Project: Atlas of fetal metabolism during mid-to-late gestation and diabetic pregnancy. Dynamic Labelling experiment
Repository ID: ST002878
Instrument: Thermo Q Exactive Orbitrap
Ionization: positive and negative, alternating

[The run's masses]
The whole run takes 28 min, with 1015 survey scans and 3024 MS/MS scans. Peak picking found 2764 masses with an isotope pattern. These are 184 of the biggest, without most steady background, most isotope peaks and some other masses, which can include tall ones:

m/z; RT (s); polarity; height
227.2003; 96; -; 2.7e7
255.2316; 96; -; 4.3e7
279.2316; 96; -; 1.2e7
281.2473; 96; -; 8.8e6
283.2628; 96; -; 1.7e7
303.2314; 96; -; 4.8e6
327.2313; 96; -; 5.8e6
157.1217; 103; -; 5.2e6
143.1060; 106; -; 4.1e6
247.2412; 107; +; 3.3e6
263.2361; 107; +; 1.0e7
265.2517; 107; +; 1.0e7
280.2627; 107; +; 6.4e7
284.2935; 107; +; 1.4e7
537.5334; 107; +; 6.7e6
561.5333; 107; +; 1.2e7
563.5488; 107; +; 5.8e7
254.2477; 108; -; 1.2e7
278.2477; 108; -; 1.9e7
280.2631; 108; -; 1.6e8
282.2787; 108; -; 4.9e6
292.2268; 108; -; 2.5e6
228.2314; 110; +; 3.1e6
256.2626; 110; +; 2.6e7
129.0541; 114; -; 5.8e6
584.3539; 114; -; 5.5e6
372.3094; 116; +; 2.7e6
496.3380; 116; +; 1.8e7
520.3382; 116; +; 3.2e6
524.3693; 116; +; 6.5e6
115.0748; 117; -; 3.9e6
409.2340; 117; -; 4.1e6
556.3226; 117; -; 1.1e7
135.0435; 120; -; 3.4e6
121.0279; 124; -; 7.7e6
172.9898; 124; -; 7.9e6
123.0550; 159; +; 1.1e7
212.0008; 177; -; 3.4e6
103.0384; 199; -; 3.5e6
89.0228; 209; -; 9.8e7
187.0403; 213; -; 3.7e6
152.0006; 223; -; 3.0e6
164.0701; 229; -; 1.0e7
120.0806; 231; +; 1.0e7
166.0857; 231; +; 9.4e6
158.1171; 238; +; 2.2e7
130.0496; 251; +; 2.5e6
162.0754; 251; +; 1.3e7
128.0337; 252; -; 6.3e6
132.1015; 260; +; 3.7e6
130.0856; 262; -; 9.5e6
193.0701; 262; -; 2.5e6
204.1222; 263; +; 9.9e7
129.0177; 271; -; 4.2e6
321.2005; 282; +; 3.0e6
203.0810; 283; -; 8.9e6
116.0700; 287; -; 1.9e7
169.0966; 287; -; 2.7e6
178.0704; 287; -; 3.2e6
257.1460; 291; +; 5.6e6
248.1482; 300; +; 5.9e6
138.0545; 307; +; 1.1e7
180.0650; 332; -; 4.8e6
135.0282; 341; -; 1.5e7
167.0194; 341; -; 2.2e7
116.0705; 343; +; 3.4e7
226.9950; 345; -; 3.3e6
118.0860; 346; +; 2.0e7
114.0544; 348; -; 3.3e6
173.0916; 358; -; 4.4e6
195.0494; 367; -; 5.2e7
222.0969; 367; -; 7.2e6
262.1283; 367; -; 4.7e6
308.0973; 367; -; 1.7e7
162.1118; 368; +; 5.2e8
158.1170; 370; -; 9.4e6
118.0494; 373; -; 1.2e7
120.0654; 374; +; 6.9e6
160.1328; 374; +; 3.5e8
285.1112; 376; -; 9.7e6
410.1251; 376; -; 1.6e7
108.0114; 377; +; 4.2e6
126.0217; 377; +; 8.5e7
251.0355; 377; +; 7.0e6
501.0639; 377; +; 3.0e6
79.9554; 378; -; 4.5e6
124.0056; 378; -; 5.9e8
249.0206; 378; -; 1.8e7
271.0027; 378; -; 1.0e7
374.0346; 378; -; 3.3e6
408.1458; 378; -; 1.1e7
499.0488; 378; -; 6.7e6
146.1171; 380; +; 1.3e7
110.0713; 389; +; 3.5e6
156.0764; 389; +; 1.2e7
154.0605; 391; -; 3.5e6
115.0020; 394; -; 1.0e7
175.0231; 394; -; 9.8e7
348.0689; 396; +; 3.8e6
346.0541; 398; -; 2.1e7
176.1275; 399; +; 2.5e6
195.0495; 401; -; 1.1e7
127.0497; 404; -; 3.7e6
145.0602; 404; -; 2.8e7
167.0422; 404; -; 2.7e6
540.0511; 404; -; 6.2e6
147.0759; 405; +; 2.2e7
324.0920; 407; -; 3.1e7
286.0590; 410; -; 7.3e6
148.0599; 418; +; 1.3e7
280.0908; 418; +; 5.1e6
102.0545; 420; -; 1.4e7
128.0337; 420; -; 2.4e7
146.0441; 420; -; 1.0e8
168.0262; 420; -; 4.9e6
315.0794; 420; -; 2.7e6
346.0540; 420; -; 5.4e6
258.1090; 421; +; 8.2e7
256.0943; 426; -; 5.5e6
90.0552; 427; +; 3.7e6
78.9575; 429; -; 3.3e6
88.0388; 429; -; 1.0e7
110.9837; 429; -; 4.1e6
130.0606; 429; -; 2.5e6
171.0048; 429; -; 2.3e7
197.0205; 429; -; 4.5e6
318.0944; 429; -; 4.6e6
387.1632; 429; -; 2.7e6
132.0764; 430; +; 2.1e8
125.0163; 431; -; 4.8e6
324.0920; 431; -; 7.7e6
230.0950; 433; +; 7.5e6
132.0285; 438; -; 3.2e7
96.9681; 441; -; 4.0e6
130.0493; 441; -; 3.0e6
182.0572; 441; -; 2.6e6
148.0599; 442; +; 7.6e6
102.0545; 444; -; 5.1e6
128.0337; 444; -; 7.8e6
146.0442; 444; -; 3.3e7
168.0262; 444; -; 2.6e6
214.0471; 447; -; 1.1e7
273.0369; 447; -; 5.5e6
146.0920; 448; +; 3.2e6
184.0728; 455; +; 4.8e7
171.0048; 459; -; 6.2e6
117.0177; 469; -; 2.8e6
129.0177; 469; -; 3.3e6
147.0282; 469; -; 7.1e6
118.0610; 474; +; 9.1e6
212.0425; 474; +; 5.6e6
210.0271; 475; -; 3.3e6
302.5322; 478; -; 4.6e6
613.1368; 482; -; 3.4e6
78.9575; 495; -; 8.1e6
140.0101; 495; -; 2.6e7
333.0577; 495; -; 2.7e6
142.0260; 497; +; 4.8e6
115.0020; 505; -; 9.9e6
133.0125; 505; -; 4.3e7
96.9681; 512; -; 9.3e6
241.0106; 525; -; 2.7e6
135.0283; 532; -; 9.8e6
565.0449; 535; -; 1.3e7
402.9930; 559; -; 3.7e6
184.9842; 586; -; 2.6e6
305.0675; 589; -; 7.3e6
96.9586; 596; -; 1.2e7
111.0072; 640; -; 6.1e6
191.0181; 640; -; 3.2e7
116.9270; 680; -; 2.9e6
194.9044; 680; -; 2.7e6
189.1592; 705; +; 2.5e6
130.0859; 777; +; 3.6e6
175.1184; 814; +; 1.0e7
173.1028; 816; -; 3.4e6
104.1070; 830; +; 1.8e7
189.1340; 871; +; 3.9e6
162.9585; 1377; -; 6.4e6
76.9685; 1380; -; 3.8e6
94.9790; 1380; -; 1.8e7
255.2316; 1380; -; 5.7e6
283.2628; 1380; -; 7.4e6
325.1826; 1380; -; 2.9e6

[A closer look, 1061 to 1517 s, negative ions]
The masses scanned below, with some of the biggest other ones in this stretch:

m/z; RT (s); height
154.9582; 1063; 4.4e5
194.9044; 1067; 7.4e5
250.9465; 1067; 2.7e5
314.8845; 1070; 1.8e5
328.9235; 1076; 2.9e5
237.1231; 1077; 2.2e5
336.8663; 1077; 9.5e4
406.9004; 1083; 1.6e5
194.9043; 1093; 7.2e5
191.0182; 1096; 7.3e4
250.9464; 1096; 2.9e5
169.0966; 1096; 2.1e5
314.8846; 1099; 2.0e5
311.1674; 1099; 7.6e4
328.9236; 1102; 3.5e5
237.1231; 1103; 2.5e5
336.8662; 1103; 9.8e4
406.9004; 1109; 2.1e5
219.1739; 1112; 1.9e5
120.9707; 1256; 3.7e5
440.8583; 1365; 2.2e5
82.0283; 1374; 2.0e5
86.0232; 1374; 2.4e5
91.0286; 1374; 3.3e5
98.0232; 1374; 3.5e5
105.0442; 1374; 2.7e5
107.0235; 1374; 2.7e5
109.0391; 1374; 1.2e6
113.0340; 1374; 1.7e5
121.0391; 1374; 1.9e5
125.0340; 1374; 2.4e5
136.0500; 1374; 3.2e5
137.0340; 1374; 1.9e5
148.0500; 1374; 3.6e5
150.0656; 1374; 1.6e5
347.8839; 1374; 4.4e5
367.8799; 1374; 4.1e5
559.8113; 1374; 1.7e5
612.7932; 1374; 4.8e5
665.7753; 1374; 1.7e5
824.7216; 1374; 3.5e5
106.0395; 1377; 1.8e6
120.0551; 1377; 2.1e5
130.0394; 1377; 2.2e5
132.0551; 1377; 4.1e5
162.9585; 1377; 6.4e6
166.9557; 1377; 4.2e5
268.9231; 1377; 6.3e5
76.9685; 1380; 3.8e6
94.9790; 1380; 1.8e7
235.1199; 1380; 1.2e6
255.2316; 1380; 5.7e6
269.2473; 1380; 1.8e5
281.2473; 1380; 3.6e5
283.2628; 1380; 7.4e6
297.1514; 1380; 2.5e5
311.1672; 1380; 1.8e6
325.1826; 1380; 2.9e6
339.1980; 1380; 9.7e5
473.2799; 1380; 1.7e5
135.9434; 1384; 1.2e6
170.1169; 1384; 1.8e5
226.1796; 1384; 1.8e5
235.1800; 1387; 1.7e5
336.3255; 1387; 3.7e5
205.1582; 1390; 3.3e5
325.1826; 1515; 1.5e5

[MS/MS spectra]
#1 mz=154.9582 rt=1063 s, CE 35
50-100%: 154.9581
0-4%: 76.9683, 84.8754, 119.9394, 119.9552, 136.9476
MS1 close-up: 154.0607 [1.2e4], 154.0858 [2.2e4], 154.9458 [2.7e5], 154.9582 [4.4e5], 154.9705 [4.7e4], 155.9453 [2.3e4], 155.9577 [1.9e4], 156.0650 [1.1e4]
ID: Likely inorganic or metal-containing ion.

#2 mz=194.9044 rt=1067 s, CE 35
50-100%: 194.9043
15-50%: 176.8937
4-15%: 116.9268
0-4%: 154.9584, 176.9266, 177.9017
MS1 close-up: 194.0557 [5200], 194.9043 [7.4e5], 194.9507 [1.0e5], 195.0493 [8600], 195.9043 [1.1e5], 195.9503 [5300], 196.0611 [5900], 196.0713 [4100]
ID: Likely inorganic or metal-containing ion.

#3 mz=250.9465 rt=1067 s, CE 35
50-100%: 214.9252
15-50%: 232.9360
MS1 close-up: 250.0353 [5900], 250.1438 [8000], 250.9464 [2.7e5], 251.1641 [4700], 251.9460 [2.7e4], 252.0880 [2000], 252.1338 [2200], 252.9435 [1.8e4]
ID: Likely inorganic or metal-containing ion.

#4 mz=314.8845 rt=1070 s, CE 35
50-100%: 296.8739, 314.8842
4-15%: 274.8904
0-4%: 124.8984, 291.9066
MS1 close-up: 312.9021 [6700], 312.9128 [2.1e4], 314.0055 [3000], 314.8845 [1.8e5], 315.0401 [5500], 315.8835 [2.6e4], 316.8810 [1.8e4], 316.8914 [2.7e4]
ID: Likely inorganic or metal-containing ion.

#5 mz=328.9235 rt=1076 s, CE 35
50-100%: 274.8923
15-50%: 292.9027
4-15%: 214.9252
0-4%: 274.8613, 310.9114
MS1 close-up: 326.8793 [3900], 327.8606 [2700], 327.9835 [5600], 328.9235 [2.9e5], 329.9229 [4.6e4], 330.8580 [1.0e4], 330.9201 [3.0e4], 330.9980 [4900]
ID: Likely inorganic or metal-containing ion.

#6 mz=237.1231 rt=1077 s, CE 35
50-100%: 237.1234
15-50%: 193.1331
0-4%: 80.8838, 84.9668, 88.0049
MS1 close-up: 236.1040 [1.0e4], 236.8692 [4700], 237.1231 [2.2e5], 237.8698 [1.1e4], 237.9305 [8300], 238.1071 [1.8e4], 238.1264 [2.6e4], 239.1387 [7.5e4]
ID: Ion formula probably C12H17N2O3-. A better scan would help confirm this.

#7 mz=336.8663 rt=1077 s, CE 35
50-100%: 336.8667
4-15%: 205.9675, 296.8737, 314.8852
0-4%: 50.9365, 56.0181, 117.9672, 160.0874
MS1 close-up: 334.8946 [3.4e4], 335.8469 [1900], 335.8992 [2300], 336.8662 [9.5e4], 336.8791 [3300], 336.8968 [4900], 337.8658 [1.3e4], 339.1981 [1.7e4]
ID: Likely inorganic or metal-containing ion.

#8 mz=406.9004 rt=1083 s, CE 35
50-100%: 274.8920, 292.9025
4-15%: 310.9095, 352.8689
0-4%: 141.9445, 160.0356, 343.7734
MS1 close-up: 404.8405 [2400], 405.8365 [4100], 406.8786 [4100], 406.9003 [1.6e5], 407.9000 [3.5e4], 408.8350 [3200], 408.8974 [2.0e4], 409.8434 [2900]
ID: Likely inorganic or metal-containing ion.

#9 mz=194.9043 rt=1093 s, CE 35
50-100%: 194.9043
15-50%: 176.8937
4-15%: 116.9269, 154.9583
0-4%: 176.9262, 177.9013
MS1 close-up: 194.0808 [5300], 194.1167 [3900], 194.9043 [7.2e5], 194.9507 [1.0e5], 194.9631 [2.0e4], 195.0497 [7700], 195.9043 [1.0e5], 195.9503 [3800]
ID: Likely inorganic or metal-containing ion.

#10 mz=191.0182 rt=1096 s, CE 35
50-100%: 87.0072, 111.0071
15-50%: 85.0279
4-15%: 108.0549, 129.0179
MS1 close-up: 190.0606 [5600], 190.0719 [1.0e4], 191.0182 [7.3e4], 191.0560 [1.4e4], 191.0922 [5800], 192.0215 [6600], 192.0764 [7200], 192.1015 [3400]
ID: Ion formula C6H7O7-; adduct and structure open. A better scan would help confirm this. Much of the strong signal is not assigned to this ion.

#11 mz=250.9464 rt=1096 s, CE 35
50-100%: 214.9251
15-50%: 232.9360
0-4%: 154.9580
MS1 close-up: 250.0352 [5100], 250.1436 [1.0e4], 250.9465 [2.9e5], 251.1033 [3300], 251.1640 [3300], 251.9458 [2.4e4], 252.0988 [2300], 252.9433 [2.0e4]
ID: Likely inorganic or metal-containing ion.

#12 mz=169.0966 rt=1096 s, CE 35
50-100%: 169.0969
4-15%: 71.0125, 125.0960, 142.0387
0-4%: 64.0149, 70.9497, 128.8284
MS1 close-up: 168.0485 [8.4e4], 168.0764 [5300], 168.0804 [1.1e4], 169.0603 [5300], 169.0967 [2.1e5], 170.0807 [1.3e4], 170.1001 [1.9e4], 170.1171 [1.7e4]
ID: Ion formula C8H13N2O2-; adduct and structure open. A better scan would help confirm this.

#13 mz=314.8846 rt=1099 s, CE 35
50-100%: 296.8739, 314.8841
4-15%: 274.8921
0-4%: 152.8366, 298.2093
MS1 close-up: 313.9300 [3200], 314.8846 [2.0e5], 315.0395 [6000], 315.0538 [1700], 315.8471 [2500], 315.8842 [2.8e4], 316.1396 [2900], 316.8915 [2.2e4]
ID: Likely inorganic or metal-containing ion.

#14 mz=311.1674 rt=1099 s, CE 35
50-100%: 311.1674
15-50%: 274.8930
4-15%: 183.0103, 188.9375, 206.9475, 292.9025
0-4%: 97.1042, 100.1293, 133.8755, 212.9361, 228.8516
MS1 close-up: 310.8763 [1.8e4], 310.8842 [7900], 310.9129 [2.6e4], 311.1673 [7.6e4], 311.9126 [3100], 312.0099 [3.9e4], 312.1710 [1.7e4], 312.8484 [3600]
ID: Likely formula C17H28O3S ([M-H]-, ion C17H27O3S-).

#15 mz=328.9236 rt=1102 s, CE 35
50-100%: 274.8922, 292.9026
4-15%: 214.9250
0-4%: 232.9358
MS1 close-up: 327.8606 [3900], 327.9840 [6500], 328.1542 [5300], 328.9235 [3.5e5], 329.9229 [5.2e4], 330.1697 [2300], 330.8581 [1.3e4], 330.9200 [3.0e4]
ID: Likely inorganic or metal-containing ion.

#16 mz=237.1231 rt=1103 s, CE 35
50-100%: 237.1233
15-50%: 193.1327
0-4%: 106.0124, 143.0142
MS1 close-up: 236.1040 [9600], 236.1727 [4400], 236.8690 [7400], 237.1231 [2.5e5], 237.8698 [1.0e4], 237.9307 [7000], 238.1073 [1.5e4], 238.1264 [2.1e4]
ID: Ion formula C12H17N2O3-; adduct and structure open. A better scan would help confirm this.

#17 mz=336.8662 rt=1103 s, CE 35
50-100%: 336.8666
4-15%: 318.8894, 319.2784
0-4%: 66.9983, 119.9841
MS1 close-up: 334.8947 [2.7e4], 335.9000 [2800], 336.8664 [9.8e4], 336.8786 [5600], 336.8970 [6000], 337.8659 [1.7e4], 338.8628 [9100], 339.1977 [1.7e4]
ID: Likely inorganic or metal-containing ion. A better scan would help confirm this.

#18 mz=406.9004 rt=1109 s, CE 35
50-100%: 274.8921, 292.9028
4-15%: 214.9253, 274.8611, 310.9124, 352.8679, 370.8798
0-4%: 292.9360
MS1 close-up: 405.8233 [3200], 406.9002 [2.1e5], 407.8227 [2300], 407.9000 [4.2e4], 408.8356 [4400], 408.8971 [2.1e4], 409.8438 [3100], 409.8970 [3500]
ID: Likely inorganic or metal-containing ion.

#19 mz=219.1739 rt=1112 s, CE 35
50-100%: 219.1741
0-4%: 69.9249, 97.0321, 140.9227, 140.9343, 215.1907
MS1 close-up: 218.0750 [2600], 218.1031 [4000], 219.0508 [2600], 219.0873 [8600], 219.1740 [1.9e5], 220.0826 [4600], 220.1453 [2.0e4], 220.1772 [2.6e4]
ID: Ion formula probably C15H23O-.

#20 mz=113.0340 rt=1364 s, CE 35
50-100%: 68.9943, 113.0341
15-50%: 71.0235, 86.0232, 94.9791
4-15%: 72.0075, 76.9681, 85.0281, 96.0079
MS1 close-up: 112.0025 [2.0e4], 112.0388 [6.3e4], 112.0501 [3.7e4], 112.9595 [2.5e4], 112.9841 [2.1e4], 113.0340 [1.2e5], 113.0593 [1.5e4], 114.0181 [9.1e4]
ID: Precursor loses NH3 to 96.0079, HCN to 86.0232, C2H2O to 71.0235.

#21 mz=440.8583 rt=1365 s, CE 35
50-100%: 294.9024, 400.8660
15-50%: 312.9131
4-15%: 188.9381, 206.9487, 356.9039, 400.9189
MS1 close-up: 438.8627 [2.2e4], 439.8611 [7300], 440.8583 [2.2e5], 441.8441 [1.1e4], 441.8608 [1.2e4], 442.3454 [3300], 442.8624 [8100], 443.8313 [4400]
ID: Likely inorganic or metal-containing ion.

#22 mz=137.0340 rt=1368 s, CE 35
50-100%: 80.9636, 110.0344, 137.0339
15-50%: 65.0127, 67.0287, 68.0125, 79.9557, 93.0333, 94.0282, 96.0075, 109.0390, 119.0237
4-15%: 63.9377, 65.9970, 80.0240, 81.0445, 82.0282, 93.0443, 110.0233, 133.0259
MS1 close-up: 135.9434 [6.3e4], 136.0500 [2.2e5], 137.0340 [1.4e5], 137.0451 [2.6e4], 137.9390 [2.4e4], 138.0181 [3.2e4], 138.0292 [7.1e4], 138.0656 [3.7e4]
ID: Precursor loses H2O to 119.0237, HCN to 110.0233, CO to 109.0390, HNCO to 94.0282.

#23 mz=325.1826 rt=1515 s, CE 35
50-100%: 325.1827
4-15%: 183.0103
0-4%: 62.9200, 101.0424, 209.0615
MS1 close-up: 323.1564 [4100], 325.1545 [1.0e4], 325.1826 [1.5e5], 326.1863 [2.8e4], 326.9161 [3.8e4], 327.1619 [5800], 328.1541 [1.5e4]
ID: Ion formula probably C18H29O3S-.

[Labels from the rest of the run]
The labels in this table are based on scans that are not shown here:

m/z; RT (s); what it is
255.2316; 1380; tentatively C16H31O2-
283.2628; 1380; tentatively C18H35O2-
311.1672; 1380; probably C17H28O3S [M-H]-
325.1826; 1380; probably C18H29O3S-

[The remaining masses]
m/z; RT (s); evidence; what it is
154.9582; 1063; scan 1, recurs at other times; probably an inorganic or metal-containing ion (perhaps background, or a peak's tail)
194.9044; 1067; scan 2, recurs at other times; probably an inorganic or metal-containing ion (perhaps background, or a peak's tail)
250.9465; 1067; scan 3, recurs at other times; probably an inorganic or metal-containing ion (perhaps background, or a peak's tail)
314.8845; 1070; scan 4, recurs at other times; probably an inorganic or metal-containing ion (perhaps background, or a peak's tail)
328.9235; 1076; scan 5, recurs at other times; probably an inorganic or metal-containing ion (perhaps background, or a peak's tail)
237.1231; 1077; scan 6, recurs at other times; tentatively C12H17N2O3- (perhaps background, or a peak's tail)
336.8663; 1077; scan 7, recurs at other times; probably an inorganic or metal-containing ion (perhaps background, or a peak's tail)
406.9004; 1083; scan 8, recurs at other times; probably an inorganic or metal-containing ion (perhaps background, or a peak's tail)
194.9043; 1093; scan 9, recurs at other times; probably an inorganic or metal-containing ion (perhaps background, or a peak's tail)
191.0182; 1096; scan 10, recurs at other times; probably C6H7O7- (the spectrum may be mixed) (perhaps background, or a peak's tail)
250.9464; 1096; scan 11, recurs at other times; probably an inorganic or metal-containing ion (perhaps background, or a peak's tail)
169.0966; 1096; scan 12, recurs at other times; probably C8H13N2O2- (perhaps background, or a peak's tail)
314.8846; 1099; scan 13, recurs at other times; probably an inorganic or metal-containing ion (perhaps background, or a peak's tail)
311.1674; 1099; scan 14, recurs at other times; probably C17H28O3S [M-H]- (perhaps background, or a peak's tail)
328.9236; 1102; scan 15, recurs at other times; probably an inorganic or metal-containing ion (perhaps background, or a peak's tail)
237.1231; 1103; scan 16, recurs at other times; probably C12H17N2O3- (perhaps background, or a peak's tail)
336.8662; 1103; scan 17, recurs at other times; probably an inorganic or metal-containing ion (perhaps background, or a peak's tail)
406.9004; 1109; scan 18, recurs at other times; probably an inorganic or metal-containing ion (perhaps background, or a peak's tail)
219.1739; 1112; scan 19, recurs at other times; tentatively C15H23O- (perhaps background, or a peak's tail)
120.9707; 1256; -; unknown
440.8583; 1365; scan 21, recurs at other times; probably an inorganic or metal-containing ion (perhaps background, or a peak's tail)
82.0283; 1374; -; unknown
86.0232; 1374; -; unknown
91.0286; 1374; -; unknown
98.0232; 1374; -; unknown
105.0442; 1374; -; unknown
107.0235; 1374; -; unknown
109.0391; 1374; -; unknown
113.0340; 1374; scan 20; unknown
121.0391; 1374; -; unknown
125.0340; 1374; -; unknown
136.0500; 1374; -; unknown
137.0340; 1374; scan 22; unknown
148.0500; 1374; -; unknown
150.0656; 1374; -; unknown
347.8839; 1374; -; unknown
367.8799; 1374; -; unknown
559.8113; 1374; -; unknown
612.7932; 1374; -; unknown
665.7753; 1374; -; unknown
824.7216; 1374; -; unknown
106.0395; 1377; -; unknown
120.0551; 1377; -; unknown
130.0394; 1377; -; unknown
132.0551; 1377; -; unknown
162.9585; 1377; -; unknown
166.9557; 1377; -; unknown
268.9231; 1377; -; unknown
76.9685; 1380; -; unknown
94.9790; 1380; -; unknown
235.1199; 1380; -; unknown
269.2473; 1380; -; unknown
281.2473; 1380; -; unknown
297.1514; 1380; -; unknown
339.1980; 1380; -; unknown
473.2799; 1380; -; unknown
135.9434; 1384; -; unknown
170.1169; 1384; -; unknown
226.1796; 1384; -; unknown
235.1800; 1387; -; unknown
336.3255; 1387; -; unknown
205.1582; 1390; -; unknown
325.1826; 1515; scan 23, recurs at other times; tentatively C18H29O3S- (perhaps background, or a peak's tail)